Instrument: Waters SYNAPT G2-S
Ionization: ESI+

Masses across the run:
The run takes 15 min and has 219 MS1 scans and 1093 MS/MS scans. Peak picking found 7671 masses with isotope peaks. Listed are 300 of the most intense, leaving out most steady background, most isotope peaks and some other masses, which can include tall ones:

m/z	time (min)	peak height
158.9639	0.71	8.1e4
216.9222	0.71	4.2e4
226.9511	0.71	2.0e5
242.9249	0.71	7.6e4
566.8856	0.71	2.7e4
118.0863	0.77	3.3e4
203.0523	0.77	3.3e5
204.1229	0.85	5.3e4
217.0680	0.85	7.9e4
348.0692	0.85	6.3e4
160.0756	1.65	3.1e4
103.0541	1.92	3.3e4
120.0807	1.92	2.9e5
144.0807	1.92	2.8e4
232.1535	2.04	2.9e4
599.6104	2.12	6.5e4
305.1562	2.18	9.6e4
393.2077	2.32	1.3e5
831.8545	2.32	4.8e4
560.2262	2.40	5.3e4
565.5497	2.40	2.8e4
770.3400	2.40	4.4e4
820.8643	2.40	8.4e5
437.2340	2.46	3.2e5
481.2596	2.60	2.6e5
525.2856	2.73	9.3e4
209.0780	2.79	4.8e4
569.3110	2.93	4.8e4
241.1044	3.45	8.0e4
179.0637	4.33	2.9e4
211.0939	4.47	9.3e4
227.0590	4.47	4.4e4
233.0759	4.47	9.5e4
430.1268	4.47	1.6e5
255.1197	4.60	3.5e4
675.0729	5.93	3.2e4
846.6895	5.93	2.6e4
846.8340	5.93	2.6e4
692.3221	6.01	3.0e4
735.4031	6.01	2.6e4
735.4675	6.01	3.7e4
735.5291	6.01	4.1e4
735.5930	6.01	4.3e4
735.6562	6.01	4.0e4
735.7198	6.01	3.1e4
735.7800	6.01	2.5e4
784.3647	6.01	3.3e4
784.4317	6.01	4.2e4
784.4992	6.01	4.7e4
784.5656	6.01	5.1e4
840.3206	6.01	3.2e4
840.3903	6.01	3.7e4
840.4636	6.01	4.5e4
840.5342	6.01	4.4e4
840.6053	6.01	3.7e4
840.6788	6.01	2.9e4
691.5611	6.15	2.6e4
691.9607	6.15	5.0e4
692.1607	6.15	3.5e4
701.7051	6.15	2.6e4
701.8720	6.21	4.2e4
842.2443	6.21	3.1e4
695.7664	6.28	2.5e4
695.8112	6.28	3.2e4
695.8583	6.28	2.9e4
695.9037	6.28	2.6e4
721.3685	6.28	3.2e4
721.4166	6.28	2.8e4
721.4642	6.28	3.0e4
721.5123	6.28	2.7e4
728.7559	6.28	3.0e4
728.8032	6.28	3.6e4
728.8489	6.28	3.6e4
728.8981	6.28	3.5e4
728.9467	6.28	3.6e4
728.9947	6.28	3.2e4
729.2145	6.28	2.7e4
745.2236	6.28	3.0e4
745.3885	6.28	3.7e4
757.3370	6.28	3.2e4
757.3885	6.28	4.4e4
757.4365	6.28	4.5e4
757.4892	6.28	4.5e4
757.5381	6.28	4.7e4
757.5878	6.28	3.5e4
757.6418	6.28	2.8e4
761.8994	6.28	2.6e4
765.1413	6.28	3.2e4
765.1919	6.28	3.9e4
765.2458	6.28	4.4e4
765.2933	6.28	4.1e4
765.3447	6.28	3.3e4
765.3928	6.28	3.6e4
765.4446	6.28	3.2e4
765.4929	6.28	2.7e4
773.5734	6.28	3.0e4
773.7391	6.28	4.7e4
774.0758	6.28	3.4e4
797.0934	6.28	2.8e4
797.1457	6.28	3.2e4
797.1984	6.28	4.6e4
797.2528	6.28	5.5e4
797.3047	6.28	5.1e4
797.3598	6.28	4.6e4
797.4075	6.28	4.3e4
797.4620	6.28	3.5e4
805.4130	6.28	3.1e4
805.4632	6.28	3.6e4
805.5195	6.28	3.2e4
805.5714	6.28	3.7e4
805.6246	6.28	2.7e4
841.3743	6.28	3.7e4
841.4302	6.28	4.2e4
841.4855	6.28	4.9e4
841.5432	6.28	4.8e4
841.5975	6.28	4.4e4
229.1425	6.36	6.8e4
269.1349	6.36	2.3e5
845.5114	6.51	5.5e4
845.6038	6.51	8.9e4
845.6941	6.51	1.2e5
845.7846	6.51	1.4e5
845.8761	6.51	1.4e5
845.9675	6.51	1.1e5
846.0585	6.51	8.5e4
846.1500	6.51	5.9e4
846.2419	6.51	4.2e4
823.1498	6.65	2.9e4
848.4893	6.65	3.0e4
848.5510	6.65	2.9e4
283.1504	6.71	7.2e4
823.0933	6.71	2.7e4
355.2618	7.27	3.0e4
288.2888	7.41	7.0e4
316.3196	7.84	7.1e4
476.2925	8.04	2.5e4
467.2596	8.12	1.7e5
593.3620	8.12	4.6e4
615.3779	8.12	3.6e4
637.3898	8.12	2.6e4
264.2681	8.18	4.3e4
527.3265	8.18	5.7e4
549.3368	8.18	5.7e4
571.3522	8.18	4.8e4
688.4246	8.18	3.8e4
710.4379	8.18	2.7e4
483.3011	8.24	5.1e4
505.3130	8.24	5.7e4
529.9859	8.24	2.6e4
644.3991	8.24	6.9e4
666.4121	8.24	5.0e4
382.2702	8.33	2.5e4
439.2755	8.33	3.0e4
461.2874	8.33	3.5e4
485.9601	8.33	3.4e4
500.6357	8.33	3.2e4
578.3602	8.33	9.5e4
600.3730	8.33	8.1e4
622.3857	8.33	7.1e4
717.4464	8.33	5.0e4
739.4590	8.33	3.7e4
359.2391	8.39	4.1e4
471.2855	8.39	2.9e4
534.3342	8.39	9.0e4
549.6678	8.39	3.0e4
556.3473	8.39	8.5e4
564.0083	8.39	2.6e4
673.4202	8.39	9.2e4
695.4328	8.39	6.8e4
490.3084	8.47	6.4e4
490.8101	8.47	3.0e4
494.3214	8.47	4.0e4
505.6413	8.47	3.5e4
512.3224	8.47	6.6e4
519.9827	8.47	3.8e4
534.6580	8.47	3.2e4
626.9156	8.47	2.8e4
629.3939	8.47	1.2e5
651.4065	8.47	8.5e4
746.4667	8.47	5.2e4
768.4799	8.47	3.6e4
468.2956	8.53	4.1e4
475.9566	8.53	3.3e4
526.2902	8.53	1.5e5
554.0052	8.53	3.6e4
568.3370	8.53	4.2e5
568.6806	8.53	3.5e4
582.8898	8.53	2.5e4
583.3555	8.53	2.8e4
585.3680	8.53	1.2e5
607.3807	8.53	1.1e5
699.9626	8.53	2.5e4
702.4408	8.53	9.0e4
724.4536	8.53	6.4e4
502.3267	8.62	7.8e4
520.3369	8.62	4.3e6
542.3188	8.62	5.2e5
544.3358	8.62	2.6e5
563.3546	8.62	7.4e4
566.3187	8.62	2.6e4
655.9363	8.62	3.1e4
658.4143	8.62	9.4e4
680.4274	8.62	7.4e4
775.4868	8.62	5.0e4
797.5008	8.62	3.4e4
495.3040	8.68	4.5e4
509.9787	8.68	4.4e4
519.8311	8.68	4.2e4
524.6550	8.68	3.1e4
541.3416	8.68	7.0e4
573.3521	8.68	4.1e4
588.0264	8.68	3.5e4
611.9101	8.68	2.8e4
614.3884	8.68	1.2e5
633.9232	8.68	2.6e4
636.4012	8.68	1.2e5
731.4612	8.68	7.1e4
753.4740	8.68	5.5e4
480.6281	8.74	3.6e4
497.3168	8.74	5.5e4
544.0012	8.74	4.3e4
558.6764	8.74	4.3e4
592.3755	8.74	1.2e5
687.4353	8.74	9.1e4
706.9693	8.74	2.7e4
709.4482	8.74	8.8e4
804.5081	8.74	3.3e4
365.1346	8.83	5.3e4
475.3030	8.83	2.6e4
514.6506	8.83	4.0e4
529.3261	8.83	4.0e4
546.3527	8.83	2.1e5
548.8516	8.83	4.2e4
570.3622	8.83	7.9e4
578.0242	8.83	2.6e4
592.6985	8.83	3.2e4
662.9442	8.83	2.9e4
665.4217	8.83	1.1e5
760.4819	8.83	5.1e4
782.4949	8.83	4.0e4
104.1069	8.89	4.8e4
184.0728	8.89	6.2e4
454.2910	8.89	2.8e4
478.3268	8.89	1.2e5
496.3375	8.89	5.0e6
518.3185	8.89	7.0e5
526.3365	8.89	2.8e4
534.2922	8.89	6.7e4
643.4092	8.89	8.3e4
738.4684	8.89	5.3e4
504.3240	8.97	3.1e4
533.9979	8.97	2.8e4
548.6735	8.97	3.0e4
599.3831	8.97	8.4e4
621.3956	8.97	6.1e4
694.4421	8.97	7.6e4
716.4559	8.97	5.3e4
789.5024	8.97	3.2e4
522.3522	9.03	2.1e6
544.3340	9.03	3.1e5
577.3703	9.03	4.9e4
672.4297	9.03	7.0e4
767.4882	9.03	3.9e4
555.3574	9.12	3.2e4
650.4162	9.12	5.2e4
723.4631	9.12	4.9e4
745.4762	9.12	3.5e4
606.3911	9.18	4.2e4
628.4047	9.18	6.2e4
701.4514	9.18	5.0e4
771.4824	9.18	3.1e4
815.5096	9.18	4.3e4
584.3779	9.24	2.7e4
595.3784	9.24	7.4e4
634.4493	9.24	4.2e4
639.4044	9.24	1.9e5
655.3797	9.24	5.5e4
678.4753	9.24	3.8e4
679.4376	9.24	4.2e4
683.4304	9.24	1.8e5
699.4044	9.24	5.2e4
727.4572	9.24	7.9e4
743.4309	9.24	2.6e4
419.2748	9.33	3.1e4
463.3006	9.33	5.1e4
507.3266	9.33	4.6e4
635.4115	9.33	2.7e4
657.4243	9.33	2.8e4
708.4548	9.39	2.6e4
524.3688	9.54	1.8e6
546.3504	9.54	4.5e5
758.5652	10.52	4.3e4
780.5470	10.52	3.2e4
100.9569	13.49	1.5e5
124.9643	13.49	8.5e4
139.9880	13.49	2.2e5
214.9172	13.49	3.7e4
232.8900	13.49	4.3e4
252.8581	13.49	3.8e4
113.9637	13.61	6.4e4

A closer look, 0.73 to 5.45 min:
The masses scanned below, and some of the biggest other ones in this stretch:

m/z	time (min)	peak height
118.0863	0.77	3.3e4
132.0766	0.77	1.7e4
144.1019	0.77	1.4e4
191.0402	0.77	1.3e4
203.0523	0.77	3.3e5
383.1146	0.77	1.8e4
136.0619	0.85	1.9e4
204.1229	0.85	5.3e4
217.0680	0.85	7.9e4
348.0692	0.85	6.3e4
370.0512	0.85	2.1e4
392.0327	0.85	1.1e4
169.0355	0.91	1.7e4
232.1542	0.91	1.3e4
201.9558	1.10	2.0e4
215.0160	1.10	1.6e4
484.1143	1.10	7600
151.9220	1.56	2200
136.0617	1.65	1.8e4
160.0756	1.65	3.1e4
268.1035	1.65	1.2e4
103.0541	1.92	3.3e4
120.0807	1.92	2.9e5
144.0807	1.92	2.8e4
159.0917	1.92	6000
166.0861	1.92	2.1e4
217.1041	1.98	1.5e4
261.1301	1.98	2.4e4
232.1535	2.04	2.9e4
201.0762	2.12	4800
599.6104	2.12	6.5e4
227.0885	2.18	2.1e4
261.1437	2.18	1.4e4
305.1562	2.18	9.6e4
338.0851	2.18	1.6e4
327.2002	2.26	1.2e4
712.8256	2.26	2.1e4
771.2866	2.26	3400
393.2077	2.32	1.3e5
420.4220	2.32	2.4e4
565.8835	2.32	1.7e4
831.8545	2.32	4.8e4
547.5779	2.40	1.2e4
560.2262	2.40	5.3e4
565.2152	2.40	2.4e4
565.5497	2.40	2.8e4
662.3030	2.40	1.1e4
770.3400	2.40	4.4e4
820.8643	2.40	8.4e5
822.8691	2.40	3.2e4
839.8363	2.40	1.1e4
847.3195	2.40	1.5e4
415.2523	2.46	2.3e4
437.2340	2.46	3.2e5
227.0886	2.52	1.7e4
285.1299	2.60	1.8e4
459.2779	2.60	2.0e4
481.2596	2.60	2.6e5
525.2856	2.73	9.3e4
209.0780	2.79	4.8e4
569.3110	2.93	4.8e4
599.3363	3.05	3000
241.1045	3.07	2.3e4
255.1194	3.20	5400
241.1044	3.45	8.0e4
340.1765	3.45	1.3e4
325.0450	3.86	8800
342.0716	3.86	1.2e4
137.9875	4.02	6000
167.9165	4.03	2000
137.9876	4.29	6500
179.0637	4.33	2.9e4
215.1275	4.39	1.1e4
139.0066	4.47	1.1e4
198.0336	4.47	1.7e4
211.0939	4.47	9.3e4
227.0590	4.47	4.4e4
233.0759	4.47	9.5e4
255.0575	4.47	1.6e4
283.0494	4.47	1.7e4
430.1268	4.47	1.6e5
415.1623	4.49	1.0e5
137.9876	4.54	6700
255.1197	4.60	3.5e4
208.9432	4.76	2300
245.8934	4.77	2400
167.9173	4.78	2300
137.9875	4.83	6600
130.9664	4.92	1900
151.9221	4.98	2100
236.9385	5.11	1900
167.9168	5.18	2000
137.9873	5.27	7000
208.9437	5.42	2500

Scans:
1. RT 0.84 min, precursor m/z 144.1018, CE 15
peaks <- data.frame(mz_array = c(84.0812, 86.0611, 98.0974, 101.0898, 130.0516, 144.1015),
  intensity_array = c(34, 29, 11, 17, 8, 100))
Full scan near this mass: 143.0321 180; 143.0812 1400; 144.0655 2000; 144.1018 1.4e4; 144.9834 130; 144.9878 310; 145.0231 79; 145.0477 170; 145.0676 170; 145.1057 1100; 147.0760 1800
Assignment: The ion is C7H14NO2+. Confidence 0.98.
Peaks:
- 84.0812 = C5H10N+ (C2H4O2 lost)
- 86.0611 = C4H8NO+ (C3H6O lost)
- 98.0974 = C6H12N+ (CH2O2 lost)
- 144.1015 = precursor

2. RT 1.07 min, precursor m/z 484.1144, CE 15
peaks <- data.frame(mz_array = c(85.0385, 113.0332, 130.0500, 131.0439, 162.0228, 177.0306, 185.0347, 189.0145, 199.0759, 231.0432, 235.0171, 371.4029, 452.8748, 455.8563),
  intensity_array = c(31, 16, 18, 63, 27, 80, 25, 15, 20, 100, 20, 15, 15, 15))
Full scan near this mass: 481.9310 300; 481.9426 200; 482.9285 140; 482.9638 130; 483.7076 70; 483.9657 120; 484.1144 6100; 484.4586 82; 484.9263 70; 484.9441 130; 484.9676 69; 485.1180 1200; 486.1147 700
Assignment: Unassigned.

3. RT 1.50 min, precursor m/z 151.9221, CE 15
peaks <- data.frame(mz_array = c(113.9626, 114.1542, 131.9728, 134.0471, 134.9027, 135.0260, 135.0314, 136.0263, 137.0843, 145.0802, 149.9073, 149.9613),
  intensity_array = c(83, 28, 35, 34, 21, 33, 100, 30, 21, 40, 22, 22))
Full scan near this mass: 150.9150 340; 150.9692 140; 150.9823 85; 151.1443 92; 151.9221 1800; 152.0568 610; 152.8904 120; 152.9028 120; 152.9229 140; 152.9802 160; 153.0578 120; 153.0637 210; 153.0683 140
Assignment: Reads as inorganic or metal-containing ion. This scan alone may not settle the call. Confidence 0.78.

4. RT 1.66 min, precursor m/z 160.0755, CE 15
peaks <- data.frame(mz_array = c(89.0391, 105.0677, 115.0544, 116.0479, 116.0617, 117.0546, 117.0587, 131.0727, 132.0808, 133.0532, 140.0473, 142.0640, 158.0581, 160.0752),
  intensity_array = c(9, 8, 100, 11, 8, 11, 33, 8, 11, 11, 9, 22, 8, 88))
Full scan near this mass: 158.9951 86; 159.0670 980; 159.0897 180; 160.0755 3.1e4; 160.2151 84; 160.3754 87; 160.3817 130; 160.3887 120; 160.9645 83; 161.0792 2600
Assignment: The ion is C10H10NO+. May be an in-source fragment. Confidence 1.00.
Peaks:
- 89.0391 = C7H5+ (C3H5NO lost)
- 115.0544 = C9H7+ (CH3NO lost)
- 117.0587 = C8H7N+•
- 132.0808 = C9H10N+ (CO lost)
- 133.0532 = C8H7NO+•
- 160.0752 = precursor

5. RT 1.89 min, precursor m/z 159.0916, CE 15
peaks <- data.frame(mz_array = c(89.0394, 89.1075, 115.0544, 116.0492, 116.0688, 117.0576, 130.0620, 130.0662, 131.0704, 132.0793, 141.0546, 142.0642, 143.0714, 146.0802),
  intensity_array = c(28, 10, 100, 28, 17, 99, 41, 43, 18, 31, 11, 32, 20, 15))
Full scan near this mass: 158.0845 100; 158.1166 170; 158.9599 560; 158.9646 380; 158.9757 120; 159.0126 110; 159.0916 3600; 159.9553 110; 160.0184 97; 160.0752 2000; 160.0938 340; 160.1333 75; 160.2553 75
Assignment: Ion C10H11N2+, likely [M+H]+ of C10H10N2; structure open. Confidence 0.90.
Ranked candidates for C10H10N2 [M+H]+:
- 1,2,3,4-tetrahydropyrrolo[2,3-b]indole, c1ccc2c3c([nH]c2c1)NCC3 0.39
- 3-(aziridin-2-yl)-1H-indole, c1ccc2c(C3CN3)c[nH]c2c1 0.10
- 2-(1H-indol-3-yl)ethanimine, N=CCc1c[nH]c2ccccc12 0.06
- something else 0.45
Peaks:
- 89.0394 = C7H5+ (C3H6N2 lost)
- 115.0544 = C9H7+ (CH4N2 lost)
- 116.0492 = C8H6N+ (C2H5N lost)
- 117.0576 = C8H7N+•
- 130.0662 = C9H8N+ (CH3N lost)
- 142.0642 = C10H8N+ (NH3 lost)

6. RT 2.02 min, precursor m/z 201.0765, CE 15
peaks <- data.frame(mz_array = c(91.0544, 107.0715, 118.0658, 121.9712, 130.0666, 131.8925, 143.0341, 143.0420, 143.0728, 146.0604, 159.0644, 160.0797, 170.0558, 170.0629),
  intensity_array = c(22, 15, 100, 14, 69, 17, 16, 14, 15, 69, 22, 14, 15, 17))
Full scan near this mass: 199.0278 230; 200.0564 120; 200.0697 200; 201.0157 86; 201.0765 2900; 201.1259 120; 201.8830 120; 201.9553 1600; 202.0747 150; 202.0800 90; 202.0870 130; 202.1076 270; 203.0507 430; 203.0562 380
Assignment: Unknown.

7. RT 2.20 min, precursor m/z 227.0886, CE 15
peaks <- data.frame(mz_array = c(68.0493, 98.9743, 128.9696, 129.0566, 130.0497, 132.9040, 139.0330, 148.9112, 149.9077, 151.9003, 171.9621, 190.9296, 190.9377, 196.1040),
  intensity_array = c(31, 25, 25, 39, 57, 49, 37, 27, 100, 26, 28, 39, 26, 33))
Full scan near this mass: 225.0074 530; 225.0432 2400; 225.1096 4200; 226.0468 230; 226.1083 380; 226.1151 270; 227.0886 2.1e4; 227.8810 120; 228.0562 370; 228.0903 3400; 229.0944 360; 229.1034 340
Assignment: Unassigned.

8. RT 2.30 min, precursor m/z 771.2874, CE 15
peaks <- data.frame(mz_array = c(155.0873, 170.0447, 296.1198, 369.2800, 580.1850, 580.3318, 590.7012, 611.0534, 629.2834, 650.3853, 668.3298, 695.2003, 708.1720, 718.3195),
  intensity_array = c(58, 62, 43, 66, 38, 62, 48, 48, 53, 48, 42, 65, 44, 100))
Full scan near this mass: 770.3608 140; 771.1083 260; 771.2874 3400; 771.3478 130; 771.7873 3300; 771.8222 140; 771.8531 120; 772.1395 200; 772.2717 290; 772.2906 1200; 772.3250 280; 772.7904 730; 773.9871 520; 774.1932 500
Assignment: No annotation. The spectrum may be mixed.

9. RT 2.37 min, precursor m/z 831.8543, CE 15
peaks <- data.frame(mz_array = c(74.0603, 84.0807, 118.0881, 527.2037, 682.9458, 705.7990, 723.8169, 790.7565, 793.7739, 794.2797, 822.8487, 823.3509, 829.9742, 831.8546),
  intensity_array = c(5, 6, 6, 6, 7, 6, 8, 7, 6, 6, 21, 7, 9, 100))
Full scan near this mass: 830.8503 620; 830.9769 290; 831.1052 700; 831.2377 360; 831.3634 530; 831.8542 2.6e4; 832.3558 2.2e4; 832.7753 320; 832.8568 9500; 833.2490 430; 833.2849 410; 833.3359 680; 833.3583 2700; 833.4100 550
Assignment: Unassigned.

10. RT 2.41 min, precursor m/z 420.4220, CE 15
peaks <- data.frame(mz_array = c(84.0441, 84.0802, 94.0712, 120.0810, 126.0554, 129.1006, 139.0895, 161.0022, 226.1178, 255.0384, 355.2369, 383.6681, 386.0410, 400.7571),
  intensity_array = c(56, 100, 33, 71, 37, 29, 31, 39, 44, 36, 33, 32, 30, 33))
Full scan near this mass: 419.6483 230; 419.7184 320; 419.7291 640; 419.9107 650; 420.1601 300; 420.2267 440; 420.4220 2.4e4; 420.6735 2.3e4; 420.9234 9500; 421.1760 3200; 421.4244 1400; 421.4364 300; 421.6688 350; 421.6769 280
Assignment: No annotation. The spectrum may be mixed.

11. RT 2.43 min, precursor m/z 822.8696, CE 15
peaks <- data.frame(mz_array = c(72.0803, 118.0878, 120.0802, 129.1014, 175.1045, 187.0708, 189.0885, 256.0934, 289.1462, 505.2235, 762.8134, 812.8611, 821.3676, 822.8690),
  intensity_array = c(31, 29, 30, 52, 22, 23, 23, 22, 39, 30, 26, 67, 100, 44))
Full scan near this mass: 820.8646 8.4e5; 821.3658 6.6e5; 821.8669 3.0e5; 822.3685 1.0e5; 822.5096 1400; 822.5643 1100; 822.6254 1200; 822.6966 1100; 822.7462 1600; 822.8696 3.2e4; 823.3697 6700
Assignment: No confident match or formula. The spectrum may be mixed.

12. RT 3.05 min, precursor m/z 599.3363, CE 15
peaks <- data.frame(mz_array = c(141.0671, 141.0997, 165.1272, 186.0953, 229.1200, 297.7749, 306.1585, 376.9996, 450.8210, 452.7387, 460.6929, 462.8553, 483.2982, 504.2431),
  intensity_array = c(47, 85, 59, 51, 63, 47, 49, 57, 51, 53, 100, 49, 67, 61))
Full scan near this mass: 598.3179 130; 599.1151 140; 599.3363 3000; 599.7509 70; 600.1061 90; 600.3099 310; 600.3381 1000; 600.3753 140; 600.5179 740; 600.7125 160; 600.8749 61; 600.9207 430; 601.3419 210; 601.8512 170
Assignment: The ion is C27H47N6O9+. This scan alone may not settle the call.

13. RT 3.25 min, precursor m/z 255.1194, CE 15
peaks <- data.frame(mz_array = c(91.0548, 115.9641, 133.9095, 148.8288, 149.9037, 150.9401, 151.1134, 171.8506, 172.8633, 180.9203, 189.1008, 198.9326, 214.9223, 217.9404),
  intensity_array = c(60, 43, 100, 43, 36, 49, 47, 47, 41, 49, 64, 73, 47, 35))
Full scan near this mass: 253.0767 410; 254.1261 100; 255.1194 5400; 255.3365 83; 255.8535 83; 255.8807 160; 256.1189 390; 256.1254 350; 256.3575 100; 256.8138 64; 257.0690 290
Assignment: Not annotated.

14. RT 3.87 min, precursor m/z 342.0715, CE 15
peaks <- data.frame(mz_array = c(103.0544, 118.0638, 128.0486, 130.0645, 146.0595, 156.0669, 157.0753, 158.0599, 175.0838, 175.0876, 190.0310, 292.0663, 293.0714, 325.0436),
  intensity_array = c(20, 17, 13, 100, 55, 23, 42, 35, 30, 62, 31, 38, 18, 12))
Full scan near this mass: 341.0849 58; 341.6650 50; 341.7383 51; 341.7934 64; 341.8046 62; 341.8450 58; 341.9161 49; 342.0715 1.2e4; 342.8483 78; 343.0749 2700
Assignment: Ion C17H16N3OS2+, likely [M+H]+ of C17H15N3OS2; structure open. Confidence 0.87. Likely class: Benzothiazoles. This scan alone may not settle the call.
Peaks:
- 103.0544 = C8H7+
- 128.0486 = C9H6N+
- 130.0645 = C9H8N+
- 146.0595 = C9H8NO+ (C8H8N2S2 lost)
- 157.0753 = C10H9N2+ (C7H7NOS2 lost)
- 158.0599 = C10H8NO+ (C7H8N2S2 lost)
- 175.0876 = C10H11N2O+ (C7H5NS2 lost)
- 292.0663 = C17H12N2OS+•

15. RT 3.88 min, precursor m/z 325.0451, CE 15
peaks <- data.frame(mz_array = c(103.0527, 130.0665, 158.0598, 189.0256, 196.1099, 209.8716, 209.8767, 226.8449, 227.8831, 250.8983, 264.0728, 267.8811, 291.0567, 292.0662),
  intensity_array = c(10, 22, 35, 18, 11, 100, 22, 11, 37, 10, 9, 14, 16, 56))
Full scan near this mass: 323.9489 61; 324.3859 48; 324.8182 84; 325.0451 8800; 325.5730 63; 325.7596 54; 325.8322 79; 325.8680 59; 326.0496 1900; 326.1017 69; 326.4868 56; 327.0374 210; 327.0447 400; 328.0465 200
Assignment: Elutes with scan 14, and together they fit one molecule, C17H15N3OS2, as [M+H]+ there and [M+H-NH3]+ here. The ion is then C17H13N2OS2+.

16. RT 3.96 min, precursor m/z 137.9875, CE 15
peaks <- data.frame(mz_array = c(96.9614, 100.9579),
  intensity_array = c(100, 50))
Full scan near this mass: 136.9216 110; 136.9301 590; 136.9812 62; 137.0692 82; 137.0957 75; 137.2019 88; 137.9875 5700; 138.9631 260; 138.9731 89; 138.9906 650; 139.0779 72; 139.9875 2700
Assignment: Reads as inorganic or metal-containing ion. This scan alone may not settle the call. Confidence 0.78.

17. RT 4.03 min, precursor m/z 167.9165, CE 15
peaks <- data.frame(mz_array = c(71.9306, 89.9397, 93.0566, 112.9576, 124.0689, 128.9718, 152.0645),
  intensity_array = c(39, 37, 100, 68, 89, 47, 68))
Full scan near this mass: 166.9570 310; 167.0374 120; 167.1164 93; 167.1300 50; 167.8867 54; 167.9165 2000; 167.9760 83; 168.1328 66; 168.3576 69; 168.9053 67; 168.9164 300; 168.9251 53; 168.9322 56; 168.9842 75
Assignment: Reads as inorganic or metal-containing ion. This scan alone may not settle the call. Confidence 0.75.

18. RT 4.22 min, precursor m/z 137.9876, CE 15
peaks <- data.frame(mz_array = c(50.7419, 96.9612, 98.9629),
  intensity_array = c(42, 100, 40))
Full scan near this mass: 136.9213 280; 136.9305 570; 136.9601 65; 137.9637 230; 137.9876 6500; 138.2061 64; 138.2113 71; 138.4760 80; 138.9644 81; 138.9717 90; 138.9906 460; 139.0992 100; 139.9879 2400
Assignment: Reads as inorganic or metal-containing ion. This scan alone may not settle the call. Confidence 0.78.

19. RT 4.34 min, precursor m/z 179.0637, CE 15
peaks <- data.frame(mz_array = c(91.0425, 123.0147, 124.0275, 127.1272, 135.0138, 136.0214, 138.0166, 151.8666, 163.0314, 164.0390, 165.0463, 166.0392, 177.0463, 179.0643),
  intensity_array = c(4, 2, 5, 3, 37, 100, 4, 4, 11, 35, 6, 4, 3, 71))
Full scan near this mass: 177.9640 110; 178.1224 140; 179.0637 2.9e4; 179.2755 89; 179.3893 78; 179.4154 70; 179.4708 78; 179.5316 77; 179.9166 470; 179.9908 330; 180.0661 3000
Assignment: Ion C9H11N2S+, likely [M+H]+ of C9H10N2S; structure open. This scan alone may not settle the call. Confidence 0.79.
Ranked candidates:
- N,N-dimethyl-1,3-benzothiazol-2-amine, CN(C)c1nc2ccccc2s1 as [M+H]+ 0.17
- N,N-dimethyl-1,3-benzothiazol-1-ium-1-amine, CN(C)[s+]1cnc2ccccc21 as [M]+ 0.05
- something else 0.78
Peaks:
- 135.0138 = C7H5NS+•
- 136.0214 = C7H6NS+ (C2H5N lost)
- 179.0643 = precursor

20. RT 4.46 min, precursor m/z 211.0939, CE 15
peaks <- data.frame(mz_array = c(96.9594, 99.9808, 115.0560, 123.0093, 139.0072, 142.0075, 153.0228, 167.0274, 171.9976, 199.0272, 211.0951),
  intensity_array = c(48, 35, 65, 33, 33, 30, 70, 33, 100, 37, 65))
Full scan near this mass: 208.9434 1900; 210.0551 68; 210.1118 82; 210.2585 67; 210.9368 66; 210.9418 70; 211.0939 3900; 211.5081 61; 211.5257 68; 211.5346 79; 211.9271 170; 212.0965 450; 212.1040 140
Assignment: Tentative composition C9H16NaO4+. Some main peaks are unassigned, so the spectrum may be mixed.

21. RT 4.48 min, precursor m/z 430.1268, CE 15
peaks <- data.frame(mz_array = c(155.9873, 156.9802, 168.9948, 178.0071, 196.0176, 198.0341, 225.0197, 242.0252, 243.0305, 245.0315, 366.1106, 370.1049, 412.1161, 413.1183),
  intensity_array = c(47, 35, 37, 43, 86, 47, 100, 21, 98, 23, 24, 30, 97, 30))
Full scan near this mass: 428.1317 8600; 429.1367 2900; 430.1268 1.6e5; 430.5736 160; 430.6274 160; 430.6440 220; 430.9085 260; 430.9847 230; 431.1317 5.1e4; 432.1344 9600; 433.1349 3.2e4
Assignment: Likely iron adduct ion: FeC18H30O8+. Confidence 0.84.

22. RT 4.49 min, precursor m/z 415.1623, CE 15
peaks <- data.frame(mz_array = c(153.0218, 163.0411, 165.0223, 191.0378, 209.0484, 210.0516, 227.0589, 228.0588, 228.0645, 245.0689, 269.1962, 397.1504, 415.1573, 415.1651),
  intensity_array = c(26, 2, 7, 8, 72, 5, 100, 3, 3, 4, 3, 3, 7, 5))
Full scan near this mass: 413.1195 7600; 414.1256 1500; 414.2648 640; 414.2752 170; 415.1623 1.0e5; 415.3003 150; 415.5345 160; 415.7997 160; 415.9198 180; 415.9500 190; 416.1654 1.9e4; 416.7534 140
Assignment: Reads as metal adduct ion. Confidence 0.53.

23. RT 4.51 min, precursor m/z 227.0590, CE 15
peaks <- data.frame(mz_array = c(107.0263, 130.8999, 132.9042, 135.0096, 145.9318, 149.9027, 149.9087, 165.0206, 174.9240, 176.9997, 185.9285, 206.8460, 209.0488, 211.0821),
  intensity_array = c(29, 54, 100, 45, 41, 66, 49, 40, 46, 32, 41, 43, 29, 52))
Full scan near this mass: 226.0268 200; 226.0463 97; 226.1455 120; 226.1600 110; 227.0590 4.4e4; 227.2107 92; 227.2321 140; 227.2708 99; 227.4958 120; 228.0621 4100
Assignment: Tentative composition C8H11N4O2S+. This scan alone may not settle the call. Some main peaks are unassigned, so the spectrum may be mixed.

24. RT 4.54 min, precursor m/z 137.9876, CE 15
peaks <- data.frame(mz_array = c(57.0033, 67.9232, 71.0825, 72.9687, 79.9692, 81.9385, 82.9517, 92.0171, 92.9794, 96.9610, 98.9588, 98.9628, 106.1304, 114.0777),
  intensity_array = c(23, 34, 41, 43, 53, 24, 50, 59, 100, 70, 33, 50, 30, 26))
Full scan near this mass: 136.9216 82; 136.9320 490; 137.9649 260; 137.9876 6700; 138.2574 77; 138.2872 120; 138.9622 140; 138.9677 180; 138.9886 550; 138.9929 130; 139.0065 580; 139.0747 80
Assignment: Reads as inorganic or metal-containing ion. This scan alone may not settle the call. Confidence 0.78.

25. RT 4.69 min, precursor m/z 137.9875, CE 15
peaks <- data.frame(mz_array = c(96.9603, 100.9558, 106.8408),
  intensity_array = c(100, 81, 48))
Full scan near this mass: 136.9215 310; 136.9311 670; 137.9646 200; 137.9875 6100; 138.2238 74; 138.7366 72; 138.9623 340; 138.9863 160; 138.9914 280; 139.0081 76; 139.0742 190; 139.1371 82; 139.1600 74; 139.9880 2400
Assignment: Reads as inorganic or metal-containing ion. This scan alone may not settle the call. Confidence 0.78.

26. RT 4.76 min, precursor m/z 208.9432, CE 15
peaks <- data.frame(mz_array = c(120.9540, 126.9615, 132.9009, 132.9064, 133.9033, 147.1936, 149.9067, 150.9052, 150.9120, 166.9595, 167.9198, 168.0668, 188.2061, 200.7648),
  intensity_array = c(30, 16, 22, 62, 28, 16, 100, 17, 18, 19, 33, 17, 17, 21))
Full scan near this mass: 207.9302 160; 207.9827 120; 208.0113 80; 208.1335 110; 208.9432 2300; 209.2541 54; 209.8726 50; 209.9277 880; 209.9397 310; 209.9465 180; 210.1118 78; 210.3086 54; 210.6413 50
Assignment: Reads as inorganic or metal-containing ion. This scan alone may not settle the call. Confidence 0.78.

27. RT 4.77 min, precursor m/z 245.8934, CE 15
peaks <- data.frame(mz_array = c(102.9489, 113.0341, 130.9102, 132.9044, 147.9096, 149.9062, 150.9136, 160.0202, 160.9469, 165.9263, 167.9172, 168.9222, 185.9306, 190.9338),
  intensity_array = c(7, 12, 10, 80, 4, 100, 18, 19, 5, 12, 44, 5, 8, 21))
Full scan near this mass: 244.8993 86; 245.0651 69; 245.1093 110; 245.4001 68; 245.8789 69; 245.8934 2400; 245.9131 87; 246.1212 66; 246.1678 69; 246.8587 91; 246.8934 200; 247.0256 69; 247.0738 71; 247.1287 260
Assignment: Reads as inorganic or metal-containing ion. Confidence 0.80.

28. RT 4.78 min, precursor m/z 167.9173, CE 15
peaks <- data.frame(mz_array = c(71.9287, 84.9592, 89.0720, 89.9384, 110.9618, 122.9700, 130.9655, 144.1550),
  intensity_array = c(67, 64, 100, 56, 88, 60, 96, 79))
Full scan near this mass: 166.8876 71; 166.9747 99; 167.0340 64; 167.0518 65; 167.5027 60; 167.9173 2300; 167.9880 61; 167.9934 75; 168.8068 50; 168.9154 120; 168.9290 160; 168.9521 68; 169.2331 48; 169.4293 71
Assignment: Reads as inorganic or metal-containing ion. This scan alone may not settle the call. Confidence 0.78.

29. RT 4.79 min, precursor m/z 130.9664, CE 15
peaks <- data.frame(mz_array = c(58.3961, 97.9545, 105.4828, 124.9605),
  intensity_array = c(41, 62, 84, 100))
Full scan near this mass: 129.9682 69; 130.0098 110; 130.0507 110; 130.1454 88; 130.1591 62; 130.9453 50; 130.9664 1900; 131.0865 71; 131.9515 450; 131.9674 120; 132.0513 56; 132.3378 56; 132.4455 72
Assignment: Reads as inorganic or metal-containing ion. This scan alone may not settle the call. Confidence 0.76.

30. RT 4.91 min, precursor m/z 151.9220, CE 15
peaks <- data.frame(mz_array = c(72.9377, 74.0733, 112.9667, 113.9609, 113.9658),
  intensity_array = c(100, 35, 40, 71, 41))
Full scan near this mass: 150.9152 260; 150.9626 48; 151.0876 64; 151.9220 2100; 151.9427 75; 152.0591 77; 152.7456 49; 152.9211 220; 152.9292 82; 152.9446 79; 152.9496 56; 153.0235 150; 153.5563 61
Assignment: Reads as inorganic or metal-containing ion. This scan alone may not settle the call. Confidence 0.77.

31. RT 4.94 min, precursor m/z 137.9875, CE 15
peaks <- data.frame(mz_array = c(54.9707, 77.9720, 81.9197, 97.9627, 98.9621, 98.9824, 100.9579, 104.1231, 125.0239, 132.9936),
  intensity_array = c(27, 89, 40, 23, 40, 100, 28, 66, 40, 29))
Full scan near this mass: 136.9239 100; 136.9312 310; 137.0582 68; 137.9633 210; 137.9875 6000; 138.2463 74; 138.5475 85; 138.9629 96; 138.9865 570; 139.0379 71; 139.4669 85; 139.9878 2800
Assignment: Reads as inorganic or metal-containing ion. This scan alone may not settle the call. Confidence 0.74.

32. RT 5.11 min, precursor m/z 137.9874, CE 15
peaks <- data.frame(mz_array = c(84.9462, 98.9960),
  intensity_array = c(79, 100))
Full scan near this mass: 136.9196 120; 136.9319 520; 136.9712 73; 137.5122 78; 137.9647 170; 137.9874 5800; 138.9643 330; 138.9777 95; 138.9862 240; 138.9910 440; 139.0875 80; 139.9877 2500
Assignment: Reads as inorganic or metal-containing ion. This scan alone may not settle the call. Confidence 0.77.

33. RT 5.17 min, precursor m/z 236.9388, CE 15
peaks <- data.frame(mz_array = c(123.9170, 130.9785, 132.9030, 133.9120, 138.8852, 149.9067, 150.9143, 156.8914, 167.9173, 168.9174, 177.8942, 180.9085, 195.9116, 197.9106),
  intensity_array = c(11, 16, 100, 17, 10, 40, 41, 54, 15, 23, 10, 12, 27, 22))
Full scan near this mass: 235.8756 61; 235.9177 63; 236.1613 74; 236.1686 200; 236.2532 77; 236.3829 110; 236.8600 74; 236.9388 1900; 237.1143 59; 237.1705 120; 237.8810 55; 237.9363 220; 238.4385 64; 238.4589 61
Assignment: Reads as inorganic or metal-containing ion. This scan alone may not settle the call. Confidence 0.78.

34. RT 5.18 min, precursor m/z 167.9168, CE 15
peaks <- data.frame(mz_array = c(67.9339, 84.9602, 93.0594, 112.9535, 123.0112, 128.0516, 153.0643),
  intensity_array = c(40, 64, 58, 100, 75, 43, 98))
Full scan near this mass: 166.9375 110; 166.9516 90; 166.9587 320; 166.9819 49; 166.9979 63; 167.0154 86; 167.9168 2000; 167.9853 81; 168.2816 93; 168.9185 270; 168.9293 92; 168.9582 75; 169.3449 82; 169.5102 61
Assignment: Reads as inorganic or metal-containing ion. This scan alone may not settle the call. Confidence 0.78.

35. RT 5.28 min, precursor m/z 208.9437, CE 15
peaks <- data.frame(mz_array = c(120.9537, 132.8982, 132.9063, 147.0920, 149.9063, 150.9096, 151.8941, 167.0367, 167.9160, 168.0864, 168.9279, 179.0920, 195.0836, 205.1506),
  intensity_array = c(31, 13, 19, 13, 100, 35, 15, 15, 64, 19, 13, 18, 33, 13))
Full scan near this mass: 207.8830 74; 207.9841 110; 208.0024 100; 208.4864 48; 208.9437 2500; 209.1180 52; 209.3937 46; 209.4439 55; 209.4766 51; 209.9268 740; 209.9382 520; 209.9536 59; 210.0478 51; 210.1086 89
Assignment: Reads as inorganic or metal-containing ion. This scan alone may not settle the call. Confidence 0.78.

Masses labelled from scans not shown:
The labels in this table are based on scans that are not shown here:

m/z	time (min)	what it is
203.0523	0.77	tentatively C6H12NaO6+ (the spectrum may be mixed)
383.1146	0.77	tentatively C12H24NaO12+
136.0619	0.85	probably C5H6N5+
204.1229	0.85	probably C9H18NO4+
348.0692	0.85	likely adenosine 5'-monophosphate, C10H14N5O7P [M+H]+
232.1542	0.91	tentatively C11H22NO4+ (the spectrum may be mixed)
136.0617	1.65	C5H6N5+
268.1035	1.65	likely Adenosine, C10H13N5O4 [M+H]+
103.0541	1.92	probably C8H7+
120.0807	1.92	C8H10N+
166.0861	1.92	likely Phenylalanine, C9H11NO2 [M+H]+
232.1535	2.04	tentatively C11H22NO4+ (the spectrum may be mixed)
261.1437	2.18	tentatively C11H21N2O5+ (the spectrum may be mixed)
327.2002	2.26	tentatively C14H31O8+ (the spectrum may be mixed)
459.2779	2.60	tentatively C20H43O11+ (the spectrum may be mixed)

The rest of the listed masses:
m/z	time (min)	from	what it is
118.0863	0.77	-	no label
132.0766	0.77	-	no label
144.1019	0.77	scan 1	C7H14NO2+
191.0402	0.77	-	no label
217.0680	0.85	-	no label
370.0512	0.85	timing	probably [M+Na]+ of the molecule that gives 348.0692 (likely adenosine 5'-monophosphate)
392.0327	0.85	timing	probably [M+2Na-H]+ of the molecule that gives 348.0692 (likely adenosine 5'-monophosphate)
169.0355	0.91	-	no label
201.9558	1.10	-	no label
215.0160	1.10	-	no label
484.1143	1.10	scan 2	no label
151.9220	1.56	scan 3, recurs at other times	probably an inorganic or metal-containing ion (perhaps background, or a peak's tail)
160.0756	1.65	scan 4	C10H10NO+
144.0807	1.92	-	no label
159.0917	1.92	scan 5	probably C10H10N2 [M+H]+
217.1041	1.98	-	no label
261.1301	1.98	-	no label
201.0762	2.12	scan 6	no label
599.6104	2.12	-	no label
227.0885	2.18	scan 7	no label
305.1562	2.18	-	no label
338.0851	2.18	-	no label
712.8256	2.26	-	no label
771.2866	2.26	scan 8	no label
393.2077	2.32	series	probably an ethoxylated polymer, in a series with steps of C2H4O
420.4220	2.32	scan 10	no label
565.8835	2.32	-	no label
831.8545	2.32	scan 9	no label
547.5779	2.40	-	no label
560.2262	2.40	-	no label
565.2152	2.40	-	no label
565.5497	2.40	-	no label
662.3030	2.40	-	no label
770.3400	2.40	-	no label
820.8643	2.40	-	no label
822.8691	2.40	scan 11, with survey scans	probably an isotope peak of 820.8643
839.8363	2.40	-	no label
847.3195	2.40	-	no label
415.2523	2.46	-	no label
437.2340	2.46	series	probably an ethoxylated polymer, in a series with steps of C2H4O
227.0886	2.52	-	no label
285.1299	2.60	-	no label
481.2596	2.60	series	probably an ethoxylated polymer, in a series with steps of C2H4O
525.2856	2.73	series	probably an ethoxylated polymer, in a series with steps of C2H4O
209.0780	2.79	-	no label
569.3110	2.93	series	probably an ethoxylated polymer, in a series with steps of C2H4O
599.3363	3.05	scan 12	probably C27H47N6O9+
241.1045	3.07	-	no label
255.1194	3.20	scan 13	no label
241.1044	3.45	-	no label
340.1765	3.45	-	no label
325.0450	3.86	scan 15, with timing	probably [M+H-NH3]+ of the molecule that gives 342.0716 (C17H15N3OS2)
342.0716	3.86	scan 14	probably C17H15N3OS2 [M+H]+
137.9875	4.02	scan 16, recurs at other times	probably an inorganic or metal-containing ion (perhaps background, or a peak's tail)
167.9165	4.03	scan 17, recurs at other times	probably an inorganic or metal-containing ion (perhaps background, or a peak's tail)
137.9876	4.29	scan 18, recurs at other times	probably an inorganic or metal-containing ion (perhaps background, or a peak's tail)
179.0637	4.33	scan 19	probably C9H10N2S [M+H]+
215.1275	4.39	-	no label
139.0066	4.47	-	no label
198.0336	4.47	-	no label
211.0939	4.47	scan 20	tentatively C9H16NaO4+ (the spectrum may be mixed)
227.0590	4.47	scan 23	tentatively C8H11N4O2S+ (the spectrum may be mixed)
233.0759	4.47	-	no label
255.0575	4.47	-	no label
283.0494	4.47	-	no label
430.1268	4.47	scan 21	probably an iron adduct ion
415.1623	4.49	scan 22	probably a metal adduct ion
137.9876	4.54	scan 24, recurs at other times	probably an inorganic or metal-containing ion (perhaps background, or a peak's tail)
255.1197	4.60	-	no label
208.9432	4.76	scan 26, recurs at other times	probably an inorganic or metal-containing ion (perhaps background, or a peak's tail)
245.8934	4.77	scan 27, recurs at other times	probably an inorganic or metal-containing ion (perhaps background, or a peak's tail)
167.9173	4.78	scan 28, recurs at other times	probably an inorganic or metal-containing ion (perhaps background, or a peak's tail)
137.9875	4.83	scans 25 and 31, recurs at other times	probably an inorganic or metal-containing ion (perhaps background, or a peak's tail)
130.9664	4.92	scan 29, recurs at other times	probably an inorganic or metal-containing ion (perhaps background, or a peak's tail)
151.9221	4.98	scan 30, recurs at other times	probably an inorganic or metal-containing ion (perhaps background, or a peak's tail)
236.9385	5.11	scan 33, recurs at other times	probably an inorganic or metal-containing ion (perhaps background, or a peak's tail)
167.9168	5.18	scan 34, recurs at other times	probably an inorganic or metal-containing ion (perhaps background, or a peak's tail)
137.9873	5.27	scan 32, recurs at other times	probably an inorganic or metal-containing ion (perhaps background, or a peak's tail)
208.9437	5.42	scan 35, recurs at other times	probably an inorganic or metal-containing ion (perhaps background, or a peak's tail)

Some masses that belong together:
- At 0.85 min, 3 masses probably come from one molecule, likely adenosine 5'-monophosphate (C10H14N5O7P): 348.0692 [M+H]+, 370.0512 [M+Na]+ and 392.0327 [M+2Na-H]+.
- At 3.86 min, 2 masses probably come from one molecule, C17H15N3OS2: 342.0716 [M+H]+ and 325.0450 [M+H-NH3]+.